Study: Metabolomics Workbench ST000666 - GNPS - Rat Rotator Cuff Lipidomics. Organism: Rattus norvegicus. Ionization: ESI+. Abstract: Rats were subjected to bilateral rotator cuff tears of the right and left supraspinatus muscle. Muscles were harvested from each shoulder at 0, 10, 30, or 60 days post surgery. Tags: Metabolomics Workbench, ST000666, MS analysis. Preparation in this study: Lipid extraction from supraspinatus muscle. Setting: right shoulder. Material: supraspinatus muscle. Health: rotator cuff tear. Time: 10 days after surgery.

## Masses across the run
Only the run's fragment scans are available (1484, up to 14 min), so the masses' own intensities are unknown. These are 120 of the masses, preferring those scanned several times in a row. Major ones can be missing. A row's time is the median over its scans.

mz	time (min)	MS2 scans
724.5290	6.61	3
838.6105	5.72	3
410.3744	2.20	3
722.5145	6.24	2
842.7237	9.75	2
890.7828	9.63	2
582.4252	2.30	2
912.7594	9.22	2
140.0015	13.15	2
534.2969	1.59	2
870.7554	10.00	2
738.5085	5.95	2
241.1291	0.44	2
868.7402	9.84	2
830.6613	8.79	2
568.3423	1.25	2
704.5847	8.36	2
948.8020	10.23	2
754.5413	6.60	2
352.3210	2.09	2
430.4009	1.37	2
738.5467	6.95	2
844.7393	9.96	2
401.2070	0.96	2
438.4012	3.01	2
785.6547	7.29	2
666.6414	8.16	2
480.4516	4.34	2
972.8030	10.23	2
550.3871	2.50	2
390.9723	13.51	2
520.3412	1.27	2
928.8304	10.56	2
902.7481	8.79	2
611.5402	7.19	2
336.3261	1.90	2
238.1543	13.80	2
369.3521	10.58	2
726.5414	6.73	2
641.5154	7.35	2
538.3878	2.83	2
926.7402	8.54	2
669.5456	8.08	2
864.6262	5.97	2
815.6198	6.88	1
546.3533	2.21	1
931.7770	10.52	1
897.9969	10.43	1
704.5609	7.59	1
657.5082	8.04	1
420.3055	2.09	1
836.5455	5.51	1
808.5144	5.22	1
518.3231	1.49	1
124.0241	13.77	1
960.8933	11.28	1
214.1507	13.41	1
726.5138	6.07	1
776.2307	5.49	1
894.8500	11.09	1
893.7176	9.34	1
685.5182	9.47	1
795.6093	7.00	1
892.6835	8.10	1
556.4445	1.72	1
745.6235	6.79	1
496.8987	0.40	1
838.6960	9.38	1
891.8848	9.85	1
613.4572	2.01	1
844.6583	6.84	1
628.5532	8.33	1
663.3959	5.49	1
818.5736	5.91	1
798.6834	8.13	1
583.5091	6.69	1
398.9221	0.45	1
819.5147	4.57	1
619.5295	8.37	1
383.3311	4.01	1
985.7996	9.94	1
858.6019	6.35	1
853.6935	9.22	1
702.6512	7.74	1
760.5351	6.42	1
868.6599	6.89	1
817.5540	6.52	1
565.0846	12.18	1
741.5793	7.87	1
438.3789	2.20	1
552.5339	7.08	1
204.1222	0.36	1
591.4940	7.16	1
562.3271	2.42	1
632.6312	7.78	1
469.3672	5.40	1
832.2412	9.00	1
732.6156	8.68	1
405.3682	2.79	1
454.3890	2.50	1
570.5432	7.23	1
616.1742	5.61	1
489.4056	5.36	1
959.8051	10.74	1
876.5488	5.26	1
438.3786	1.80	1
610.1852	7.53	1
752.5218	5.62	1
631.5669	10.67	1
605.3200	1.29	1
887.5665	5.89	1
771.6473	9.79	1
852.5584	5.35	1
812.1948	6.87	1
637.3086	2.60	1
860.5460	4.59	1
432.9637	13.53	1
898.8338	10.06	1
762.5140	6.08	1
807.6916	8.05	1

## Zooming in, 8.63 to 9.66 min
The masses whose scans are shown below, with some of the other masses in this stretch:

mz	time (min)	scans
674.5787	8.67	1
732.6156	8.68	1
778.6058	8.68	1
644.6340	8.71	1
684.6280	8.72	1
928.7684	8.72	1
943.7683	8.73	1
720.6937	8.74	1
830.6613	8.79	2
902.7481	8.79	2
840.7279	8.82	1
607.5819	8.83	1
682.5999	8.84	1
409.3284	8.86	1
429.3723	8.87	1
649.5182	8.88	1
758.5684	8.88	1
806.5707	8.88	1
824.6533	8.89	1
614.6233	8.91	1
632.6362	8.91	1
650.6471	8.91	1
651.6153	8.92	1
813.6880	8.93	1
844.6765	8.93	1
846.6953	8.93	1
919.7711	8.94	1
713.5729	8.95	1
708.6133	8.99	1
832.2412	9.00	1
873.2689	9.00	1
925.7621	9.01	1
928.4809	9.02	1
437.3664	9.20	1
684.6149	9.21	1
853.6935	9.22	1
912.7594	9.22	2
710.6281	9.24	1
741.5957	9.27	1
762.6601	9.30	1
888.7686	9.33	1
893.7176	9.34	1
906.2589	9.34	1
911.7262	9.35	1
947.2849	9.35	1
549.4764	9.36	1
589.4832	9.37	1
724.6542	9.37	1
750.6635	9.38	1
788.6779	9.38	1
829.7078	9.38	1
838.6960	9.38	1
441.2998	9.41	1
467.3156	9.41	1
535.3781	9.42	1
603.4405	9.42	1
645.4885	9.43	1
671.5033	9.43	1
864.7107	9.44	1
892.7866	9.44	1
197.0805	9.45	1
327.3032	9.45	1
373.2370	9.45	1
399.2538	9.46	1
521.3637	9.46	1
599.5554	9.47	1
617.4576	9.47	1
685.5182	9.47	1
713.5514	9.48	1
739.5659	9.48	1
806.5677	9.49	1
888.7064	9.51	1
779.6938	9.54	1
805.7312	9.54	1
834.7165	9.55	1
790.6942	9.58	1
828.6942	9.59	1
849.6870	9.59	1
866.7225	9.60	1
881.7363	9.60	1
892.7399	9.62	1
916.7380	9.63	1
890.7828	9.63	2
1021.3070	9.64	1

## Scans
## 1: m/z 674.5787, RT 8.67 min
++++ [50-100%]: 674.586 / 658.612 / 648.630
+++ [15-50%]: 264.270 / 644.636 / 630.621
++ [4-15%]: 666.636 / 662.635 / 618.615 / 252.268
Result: Reads as inorganic or metal-containing ion. Confidence 0.80.

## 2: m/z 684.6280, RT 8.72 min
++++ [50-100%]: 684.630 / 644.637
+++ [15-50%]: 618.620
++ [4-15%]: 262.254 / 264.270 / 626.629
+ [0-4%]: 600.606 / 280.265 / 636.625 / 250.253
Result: A weak lead: Cer 43:2;O2, C43H83NO3, [M+Na]+. Another ion of the same compound would help confirm this. Confidence 0.56.
Assigned peaks:
262.254 = C18H32N+
264.270 = C18H34N+
644.637 = C43H82NO2+ loss of HNaO
684.630 = precursor

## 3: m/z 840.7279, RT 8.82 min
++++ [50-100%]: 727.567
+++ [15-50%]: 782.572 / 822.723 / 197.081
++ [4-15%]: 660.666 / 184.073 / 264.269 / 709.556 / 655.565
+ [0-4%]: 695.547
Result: Tentative composition C50H98NO8+.

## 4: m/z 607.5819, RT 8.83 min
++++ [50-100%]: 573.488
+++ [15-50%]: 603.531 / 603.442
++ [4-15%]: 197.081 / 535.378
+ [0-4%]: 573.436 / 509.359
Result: Tentative composition C43H75O+.

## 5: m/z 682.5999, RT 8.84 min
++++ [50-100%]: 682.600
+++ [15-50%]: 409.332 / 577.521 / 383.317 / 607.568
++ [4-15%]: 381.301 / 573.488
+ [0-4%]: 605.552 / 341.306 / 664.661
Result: Likely formula C41H76O6 ([M+NH4]+, ion C41H80NO6+). Confidence 0.97. Class: Glycerolipids.
Assigned peaks:
341.306 = C21H41O3+
381.301 = C23H41O4+
383.317 = C23H43O4+
409.332 = C25H45O4+
577.521 = C37H69O4+
605.552 = C39H73O4+ loss of C2H7NO2
607.568 = C39H75O4+ loss of C2H5NO2
682.600 = precursor

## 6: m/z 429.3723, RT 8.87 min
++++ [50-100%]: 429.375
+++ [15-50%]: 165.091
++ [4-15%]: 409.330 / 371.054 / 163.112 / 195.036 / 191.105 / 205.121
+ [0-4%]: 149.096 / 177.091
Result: The ion is C29H49O2+. Confidence 0.97.
Assigned peaks:
149.096 = C10H13O+
163.112 = C11H15O+
165.091 = C10H13O2+
177.091 = C11H13O2+
429.375 = precursor

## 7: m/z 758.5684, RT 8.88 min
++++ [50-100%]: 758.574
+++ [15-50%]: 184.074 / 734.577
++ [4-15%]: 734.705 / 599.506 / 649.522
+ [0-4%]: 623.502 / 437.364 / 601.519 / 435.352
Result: Fragments are those of a phosphatidylcholine. Mass fits PC 34:2, C42H80NO8P, as [M+H]+.
Assigned peaks:
184.074 = C5H15NO4P+
437.364 = C27H49O4+
599.506 = C39H67O4+
601.519 = C39H69O4+
649.522 = C39H72NO4P+•
758.574 = precursor

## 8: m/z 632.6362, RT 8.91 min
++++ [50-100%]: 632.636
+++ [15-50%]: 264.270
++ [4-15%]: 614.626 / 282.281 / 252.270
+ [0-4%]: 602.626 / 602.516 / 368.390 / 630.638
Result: The ion is C42H82NO2+. Confidence 1.00. Class: Sphingolipids.
Assigned peaks:
252.270 = C17H34N+
264.270 = C18H34N+
282.281 = C18H36NO+
602.626 = C41H80NO+ loss of CH2O
614.626 = C42H80NO+ loss of H2O
632.636 = precursor

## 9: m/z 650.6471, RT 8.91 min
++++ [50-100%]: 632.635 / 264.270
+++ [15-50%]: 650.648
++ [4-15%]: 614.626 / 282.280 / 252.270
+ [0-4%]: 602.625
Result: [M+H]+ of Cer 18:1;O2/24:0, C42H83NO3 (rule-based lipid annotation).
Assigned peaks:
252.270 = C17H34N+
264.270 = C18H34N+
282.280 = C18H36NO+
614.626 = C42H80NO+ loss of 2 H2O
632.635 = C42H82NO2+ loss of H2O
650.648 = precursor

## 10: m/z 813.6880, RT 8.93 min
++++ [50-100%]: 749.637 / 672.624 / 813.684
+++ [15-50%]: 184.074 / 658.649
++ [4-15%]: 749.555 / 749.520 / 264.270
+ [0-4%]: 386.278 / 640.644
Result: A weak lead: SM 42:2;O2, C47H93N2O6P, [M+H]+. A better scan would help confirm this. Confidence 0.67.
Assigned peaks:
184.074 = C5H15NO4P+
264.270 = C18H34N+
658.649 = C44H84NO2+
749.637 = C45H86N2O4P+
813.684 = precursor

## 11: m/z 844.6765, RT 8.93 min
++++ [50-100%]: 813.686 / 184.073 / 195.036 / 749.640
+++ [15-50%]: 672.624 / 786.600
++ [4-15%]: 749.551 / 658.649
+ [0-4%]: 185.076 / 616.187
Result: PC 40:1, C48H94NO8P, [M+H]+; phosphatidylcholine by its class-specific fragments. Only the total of carbons and double bonds is known.
Assigned peaks:
184.073 = C5H15NO4P+
658.649 = C44H84NO2+
786.600 = C44H85NO8P+ loss of C4H10

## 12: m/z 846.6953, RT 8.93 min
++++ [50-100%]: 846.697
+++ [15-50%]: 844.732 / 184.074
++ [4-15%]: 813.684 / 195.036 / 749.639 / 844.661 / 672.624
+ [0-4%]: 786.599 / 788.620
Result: [M+H]+ of PC 40:0, C48H96NO8P (rule-based lipid annotation).
Assigned peaks:
184.074 = C5H15NO4P+
788.620 = C44H87NO8P+ loss of C4H10
846.697 = precursor

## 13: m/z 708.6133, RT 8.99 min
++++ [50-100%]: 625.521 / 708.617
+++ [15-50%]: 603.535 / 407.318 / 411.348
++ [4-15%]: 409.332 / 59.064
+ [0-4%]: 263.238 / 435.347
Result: The ion is C43H82NO6+. A better scan would help confirm this.

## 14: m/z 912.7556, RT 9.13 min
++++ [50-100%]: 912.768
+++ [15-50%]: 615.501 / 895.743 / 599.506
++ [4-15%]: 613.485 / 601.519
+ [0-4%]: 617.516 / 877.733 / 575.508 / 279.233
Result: Tentative composition C57H100NO7+.

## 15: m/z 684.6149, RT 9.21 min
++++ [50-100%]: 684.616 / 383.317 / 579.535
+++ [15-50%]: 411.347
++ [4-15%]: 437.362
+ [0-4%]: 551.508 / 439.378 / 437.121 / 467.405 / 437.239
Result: Level 3: TG 38:0 | C41H78O6 | [M+NH4]+.
Assigned peaks:
383.317 = C23H43O4+
411.347 = C25H47O4+
439.378 = C27H51O4+
579.535 = C37H71O4+
684.616 = precursor

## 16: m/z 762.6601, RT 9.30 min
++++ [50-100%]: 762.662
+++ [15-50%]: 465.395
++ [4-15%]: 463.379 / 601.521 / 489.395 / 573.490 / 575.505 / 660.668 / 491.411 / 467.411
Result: The ion is C47H88NO6+. Confidence 1.00. Class: Glycerolipids.
Assigned peaks:
463.379 = C29H51O4+
465.395 = C29H53O4+
467.411 = C29H55O4+
489.395 = C31H53O4+
491.411 = C31H55O4+
573.490 = C37H65O4+
575.505 = C37H67O4+
601.521 = C39H69O4+
660.668 = C44H86NO2+
762.662 = precursor

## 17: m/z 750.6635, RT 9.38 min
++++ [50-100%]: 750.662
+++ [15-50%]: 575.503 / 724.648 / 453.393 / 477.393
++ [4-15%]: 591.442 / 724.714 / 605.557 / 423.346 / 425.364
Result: The ion is C46H88NO6+. Confidence 0.99. Class: Glycerolipids.
Assigned peaks:
423.346 = C26H47O4+
425.364 = C26H49O4+
453.393 = C28H53O4+
477.393 = C30H53O4+
575.503 = C37H67O4+
724.648 = C44H86NO6+ loss of C2H2
750.662 = precursor

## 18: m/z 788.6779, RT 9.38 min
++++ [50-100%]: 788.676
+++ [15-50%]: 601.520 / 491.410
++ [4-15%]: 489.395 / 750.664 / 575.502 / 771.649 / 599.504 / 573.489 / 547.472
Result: The ion is C49H90NO6+. Confidence 1.00. Class: Glycerolipids.
Assigned peaks:
489.395 = C31H53O4+
491.410 = C31H55O4+
547.472 = C35H63O4+
573.489 = C37H65O4+
599.504 = C39H67O4+
601.520 = C39H69O4+
750.664 = C46H88NO6+ loss of C3H2
771.649 = C49H87O6+ loss of NH3
788.676 = precursor

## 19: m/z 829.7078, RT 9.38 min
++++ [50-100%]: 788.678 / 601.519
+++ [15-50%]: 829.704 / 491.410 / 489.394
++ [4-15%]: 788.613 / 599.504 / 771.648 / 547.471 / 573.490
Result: Tentative composition C51H93N2O6+. Another ion of the same compound would help confirm this. Confidence 0.70.
Assigned peaks:
489.394 = C31H53O4+
491.410 = C31H55O4+
573.490 = C37H65O4+
771.648 = C49H87O6+ loss of C2H6N2
788.678 = C49H90NO6+ loss of C2H3N
829.704 = precursor

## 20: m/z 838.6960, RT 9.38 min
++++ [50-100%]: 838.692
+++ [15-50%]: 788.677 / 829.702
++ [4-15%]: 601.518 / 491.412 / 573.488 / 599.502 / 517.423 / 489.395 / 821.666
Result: The ion is C53H92NO6+. Confidence 0.95. Class: Glycerolipids. A better scan would help confirm this.
Assigned peaks:
489.395 = C31H53O4+
491.412 = C31H55O4+
573.488 = C37H65O4+
599.502 = C39H67O4+
601.518 = C39H69O4+
788.677 = C49H90NO6+ loss of C4H2
821.666 = C53H89O6+ loss of NH3
838.692 = precursor

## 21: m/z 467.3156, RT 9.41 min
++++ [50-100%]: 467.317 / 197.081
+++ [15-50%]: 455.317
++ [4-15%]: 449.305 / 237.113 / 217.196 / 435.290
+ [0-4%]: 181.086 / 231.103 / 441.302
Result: Tentative composition C30H43O4+. The call may need more than this one scan. Confidence 0.55.
Assigned peaks:
181.086 = C10H13O3+
197.081 = C10H13O4+
217.196 = C16H25+
231.103 = C14H15O3+
237.113 = C13H17O4+
435.290 = C29H39O3+ loss of CH4O
441.302 = C28H41O4+ loss of C2H2
449.305 = C30H41O3+ loss of H2O
467.317 = precursor

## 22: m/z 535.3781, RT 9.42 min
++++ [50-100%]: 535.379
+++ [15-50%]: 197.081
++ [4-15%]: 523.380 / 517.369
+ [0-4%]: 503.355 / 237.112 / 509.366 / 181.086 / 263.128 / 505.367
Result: The ion is best explained as C35H51O4+.
Assigned peaks:
181.086 = C10H13O3+
197.081 = C10H13O4+
237.112 = C13H17O4+
263.128 = C15H19O4+
503.355 = C34H47O3+ loss of CH4O
505.367 = C34H49O3+ loss of CH2O
509.366 = C33H49O4+ loss of C2H2
517.369 = C35H49O3+ loss of H2O
535.379 = precursor

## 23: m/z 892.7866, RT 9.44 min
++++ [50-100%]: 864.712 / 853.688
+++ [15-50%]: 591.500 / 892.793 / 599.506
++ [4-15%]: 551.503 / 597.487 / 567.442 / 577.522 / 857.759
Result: Tentative composition C55H104NO7+. What was isolated is the M+2 isotope of that ion.

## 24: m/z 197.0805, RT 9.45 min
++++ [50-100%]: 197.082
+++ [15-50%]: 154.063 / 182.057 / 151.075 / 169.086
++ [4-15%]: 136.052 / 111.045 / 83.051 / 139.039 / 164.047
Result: The ion is C10H13O4+. Confidence 1.00.
Assigned peaks:
111.045 = C6H7O2+ loss of C4H6O2
136.052 = C8H8O2+•
139.039 = C7H7O3+ loss of C3H6O
151.075 = C9H11O2+ loss of CH2O2
154.063 = C8H10O3+•
164.047 = C9H8O3+•
169.086 = C9H13O3+ loss of CO
182.057 = C9H10O4+•
197.082 = precursor

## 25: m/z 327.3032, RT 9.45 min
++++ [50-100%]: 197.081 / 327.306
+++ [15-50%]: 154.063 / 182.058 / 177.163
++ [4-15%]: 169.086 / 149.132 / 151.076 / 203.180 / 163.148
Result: Tentative composition C24H39+. A better scan would help confirm this. Much of the strong signal is not assigned to this ion.

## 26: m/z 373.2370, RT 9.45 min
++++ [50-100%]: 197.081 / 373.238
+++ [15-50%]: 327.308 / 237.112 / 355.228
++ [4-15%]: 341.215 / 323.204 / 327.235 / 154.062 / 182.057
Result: The ion is C23H33O4+. Confidence 0.98.
Assigned peaks:
197.081 = C10H13O4+
237.112 = C13H17O4+
327.235 = C22H31O2+ loss of CH2O2
355.228 = C23H31O3+ loss of H2O
373.238 = precursor
Ranked candidates for C23H32O4 [M+H]+:
Metachromin T, COc1cc(OC)c2c(c1O)C=CC(C)(CCC1(C)CCC=C(C)C1C)O2: 5%
CC=C(CC1=C(C)C(=O)C(OC)=C(OC)C1=O)CC(C)(C)CC=C1CC1C: 4%
COC1=CC(=O)C(OC)=C(CC2(C)C(C)CCC3(C)C(C)=CCCC32)C1=O: 3%
none of these: 88%

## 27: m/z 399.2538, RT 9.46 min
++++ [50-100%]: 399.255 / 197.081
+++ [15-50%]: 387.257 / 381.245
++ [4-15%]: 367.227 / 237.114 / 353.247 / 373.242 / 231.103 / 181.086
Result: The ion is C25H35O4+. Confidence 0.98.
Assigned peaks:
181.086 = C10H13O3+
197.081 = C10H13O4+
231.103 = C14H15O3+
353.247 = C24H33O2+ loss of CH2O2
367.227 = C24H31O3+ loss of CH4O
381.245 = C25H33O3+ loss of H2O
399.255 = precursor
Ranked candidates for C25H34O4 [M+H]+:
COC1=C(OC)C(=O)C(CCCCCCCCCCc2ccccc2)=C(C)C1=O: 47%
none of these: 53%

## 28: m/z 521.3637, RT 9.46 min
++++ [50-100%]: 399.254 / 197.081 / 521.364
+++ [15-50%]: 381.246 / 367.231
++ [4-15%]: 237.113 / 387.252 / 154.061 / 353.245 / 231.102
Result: Tentative composition C34H49O4+. Confidence 0.66.
Assigned peaks:
197.081 = C10H13O4+
231.102 = C14H15O3+
237.113 = C13H17O4+
387.252 = C24H35O4+
399.254 = C25H35O4+
521.364 = precursor

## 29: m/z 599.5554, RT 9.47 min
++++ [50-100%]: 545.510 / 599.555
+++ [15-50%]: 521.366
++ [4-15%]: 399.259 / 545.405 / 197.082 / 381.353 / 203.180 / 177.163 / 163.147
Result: Formula candidates: C44H71+, score 0.71. If right, neutral C44H70, [M+H]+. Under C44H71+: assigned product ions: 545.510 C40H65+, 381.353 C28H45+, 203.180 C15H23+, 177.163 C13H21+.

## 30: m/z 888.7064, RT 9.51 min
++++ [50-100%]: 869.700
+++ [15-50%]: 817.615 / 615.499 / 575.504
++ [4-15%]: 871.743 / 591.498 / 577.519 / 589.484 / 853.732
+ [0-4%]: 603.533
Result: The ion is C57H94NO6+. A better scan would help confirm this.

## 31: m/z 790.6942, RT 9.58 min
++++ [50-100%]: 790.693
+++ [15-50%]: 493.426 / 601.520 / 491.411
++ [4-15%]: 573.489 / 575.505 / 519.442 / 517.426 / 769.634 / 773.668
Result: [M+NH4]+ of TG 46:3, C49H88O6 (rule-based lipid annotation).
Assigned peaks:
491.411 = C31H55O4+
493.426 = C31H57O4+
517.426 = C33H57O4+
519.442 = C33H59O4+
573.489 = C37H65O4+
575.505 = C37H67O4+
601.520 = C39H69O4+
773.668 = C49H89O6+ loss of NH3
790.693 = precursor

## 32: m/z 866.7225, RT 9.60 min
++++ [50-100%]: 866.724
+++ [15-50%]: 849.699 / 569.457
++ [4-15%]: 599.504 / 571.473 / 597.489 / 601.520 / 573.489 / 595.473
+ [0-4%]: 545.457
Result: Level 3: TG 52:7 | C55H92O6 | [M+NH4]+.
Assigned peaks:
545.457 = C35H61O4+
569.457 = C37H61O4+
571.473 = C37H63O4+
573.489 = C37H65O4+
595.473 = C39H63O4+
597.489 = C39H65O4+
599.504 = C39H67O4+
601.520 = C39H69O4+
849.699 = C55H93O6+ loss of NH3
866.724 = precursor

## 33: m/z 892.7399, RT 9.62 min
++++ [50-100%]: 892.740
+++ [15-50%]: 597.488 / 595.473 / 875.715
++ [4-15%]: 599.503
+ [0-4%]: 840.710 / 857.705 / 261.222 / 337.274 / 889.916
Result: Lipid: TG 54:8 (C57H94O6, [M+NH4]+).
Assigned peaks:
261.222 = C18H29O+
337.274 = C21H37O3+
595.473 = C39H63O4+
597.488 = C39H65O4+
599.503 = C39H67O4+
840.710 = C53H94NO6+ loss of C4H4
857.705 = C57H93O5+ loss of H2O + NH3
875.715 = C57H95O6+ loss of NH3
892.740 = precursor

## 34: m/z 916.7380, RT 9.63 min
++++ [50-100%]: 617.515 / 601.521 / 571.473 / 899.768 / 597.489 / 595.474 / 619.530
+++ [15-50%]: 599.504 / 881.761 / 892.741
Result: The ion is C59H98NO6+. Confidence 0.97. Class: Glycerolipids.
Assigned peaks:
571.473 = C37H63O4+
595.474 = C39H63O4+
597.489 = C39H65O4+
599.504 = C39H67O4+
601.521 = C39H69O4+
617.515 = C39H69O5+
619.530 = C39H71O5+

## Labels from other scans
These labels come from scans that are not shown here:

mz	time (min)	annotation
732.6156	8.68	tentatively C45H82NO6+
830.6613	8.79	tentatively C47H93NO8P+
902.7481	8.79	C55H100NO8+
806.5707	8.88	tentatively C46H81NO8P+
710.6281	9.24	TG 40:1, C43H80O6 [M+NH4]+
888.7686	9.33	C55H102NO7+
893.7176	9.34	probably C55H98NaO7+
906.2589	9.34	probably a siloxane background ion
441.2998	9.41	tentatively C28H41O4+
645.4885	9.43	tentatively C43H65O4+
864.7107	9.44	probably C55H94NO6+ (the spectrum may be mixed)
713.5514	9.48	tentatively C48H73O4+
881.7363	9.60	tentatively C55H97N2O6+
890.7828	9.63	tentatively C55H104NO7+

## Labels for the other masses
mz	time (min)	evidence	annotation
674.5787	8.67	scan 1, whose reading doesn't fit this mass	unassigned
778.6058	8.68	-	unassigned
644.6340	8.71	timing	probably [M+H-H2O]+ of the molecule that gives 684.6280 (tentatively Cer 43:2;O2)
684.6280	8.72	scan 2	tentatively Cer 43:2;O2, C43H83NO3 [M+Na]+
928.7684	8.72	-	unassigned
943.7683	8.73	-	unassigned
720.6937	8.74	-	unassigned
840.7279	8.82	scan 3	tentatively C50H98NO8+
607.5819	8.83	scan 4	tentatively C43H75O+
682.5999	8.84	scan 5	probably C41H76O6 [M+NH4]+
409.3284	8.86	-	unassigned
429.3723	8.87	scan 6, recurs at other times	C29H49O2+ (perhaps background, or a peak's tail)
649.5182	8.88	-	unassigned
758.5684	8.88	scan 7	PC 34:2, C42H80NO8P [M+H]+
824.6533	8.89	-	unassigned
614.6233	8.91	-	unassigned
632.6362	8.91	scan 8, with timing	probably [M+H-H2O]+ of the molecule that gives 650.6471 (Cer 18:1;O2/24:0)
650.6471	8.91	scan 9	Cer 18:1;O2/24:0, C42H83NO3 [M+H]+
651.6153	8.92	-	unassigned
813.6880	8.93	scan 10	tentatively SM 42:2;O2, C47H93N2O6P [M+H]+
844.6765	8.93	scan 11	PC 40:1, C48H94NO8P [M+H]+
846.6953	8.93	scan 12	PC 40:0, C48H96NO8P [M+H]+
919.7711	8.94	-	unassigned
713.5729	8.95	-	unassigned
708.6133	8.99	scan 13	probably C43H82NO6+
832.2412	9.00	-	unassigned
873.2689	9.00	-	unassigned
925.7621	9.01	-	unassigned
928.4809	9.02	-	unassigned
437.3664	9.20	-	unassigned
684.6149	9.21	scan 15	TG 38:0, C41H78O6 [M+NH4]+
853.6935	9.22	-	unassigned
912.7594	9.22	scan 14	perhaps an isotope peak of C57H100NO7+
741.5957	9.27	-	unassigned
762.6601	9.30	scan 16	C47H88NO6+
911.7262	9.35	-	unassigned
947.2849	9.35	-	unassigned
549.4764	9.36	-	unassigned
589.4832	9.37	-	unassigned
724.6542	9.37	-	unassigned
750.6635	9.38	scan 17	C46H88NO6+
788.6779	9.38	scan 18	C49H90NO6+
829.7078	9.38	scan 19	tentatively C51H93N2O6+
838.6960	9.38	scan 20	probably C53H92NO6+
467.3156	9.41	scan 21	tentatively C30H43O4+
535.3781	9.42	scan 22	C35H51O4+
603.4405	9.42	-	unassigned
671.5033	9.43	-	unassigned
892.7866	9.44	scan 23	perhaps an isotope peak of C55H104NO7+
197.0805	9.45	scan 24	C10H13O4+
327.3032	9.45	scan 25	tentatively C24H39+ (the spectrum may be mixed)
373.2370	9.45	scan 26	C23H33O4+
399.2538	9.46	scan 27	C25H35O4+
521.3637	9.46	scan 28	tentatively C34H49O4+
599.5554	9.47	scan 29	unassigned
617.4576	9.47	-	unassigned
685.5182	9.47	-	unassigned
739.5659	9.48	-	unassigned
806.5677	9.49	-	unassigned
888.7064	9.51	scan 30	probably C57H94NO6+
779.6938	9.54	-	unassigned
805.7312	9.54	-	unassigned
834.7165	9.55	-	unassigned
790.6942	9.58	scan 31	TG 46:3, C49H88O6 [M+NH4]+
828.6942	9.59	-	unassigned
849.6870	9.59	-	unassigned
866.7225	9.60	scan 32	TG 52:7, C55H92O6 [M+NH4]+
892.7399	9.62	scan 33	TG 54:8, C57H94O6 [M+NH4]+
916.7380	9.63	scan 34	C59H98NO6+
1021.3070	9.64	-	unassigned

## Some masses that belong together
- At 8.72 min, 2 masses probably come from one molecule, tentatively Cer 43:2;O2 (C43H83NO3): 684.6280 [M+Na]+ and 644.6340 [M+H-H2O]+.
- At 8.91 min, 2 masses probably come from one molecule, Cer 18:1;O2/24:0 (C42H83NO3): 650.6471 [M+H]+ and 632.6362 [M+H-H2O]+.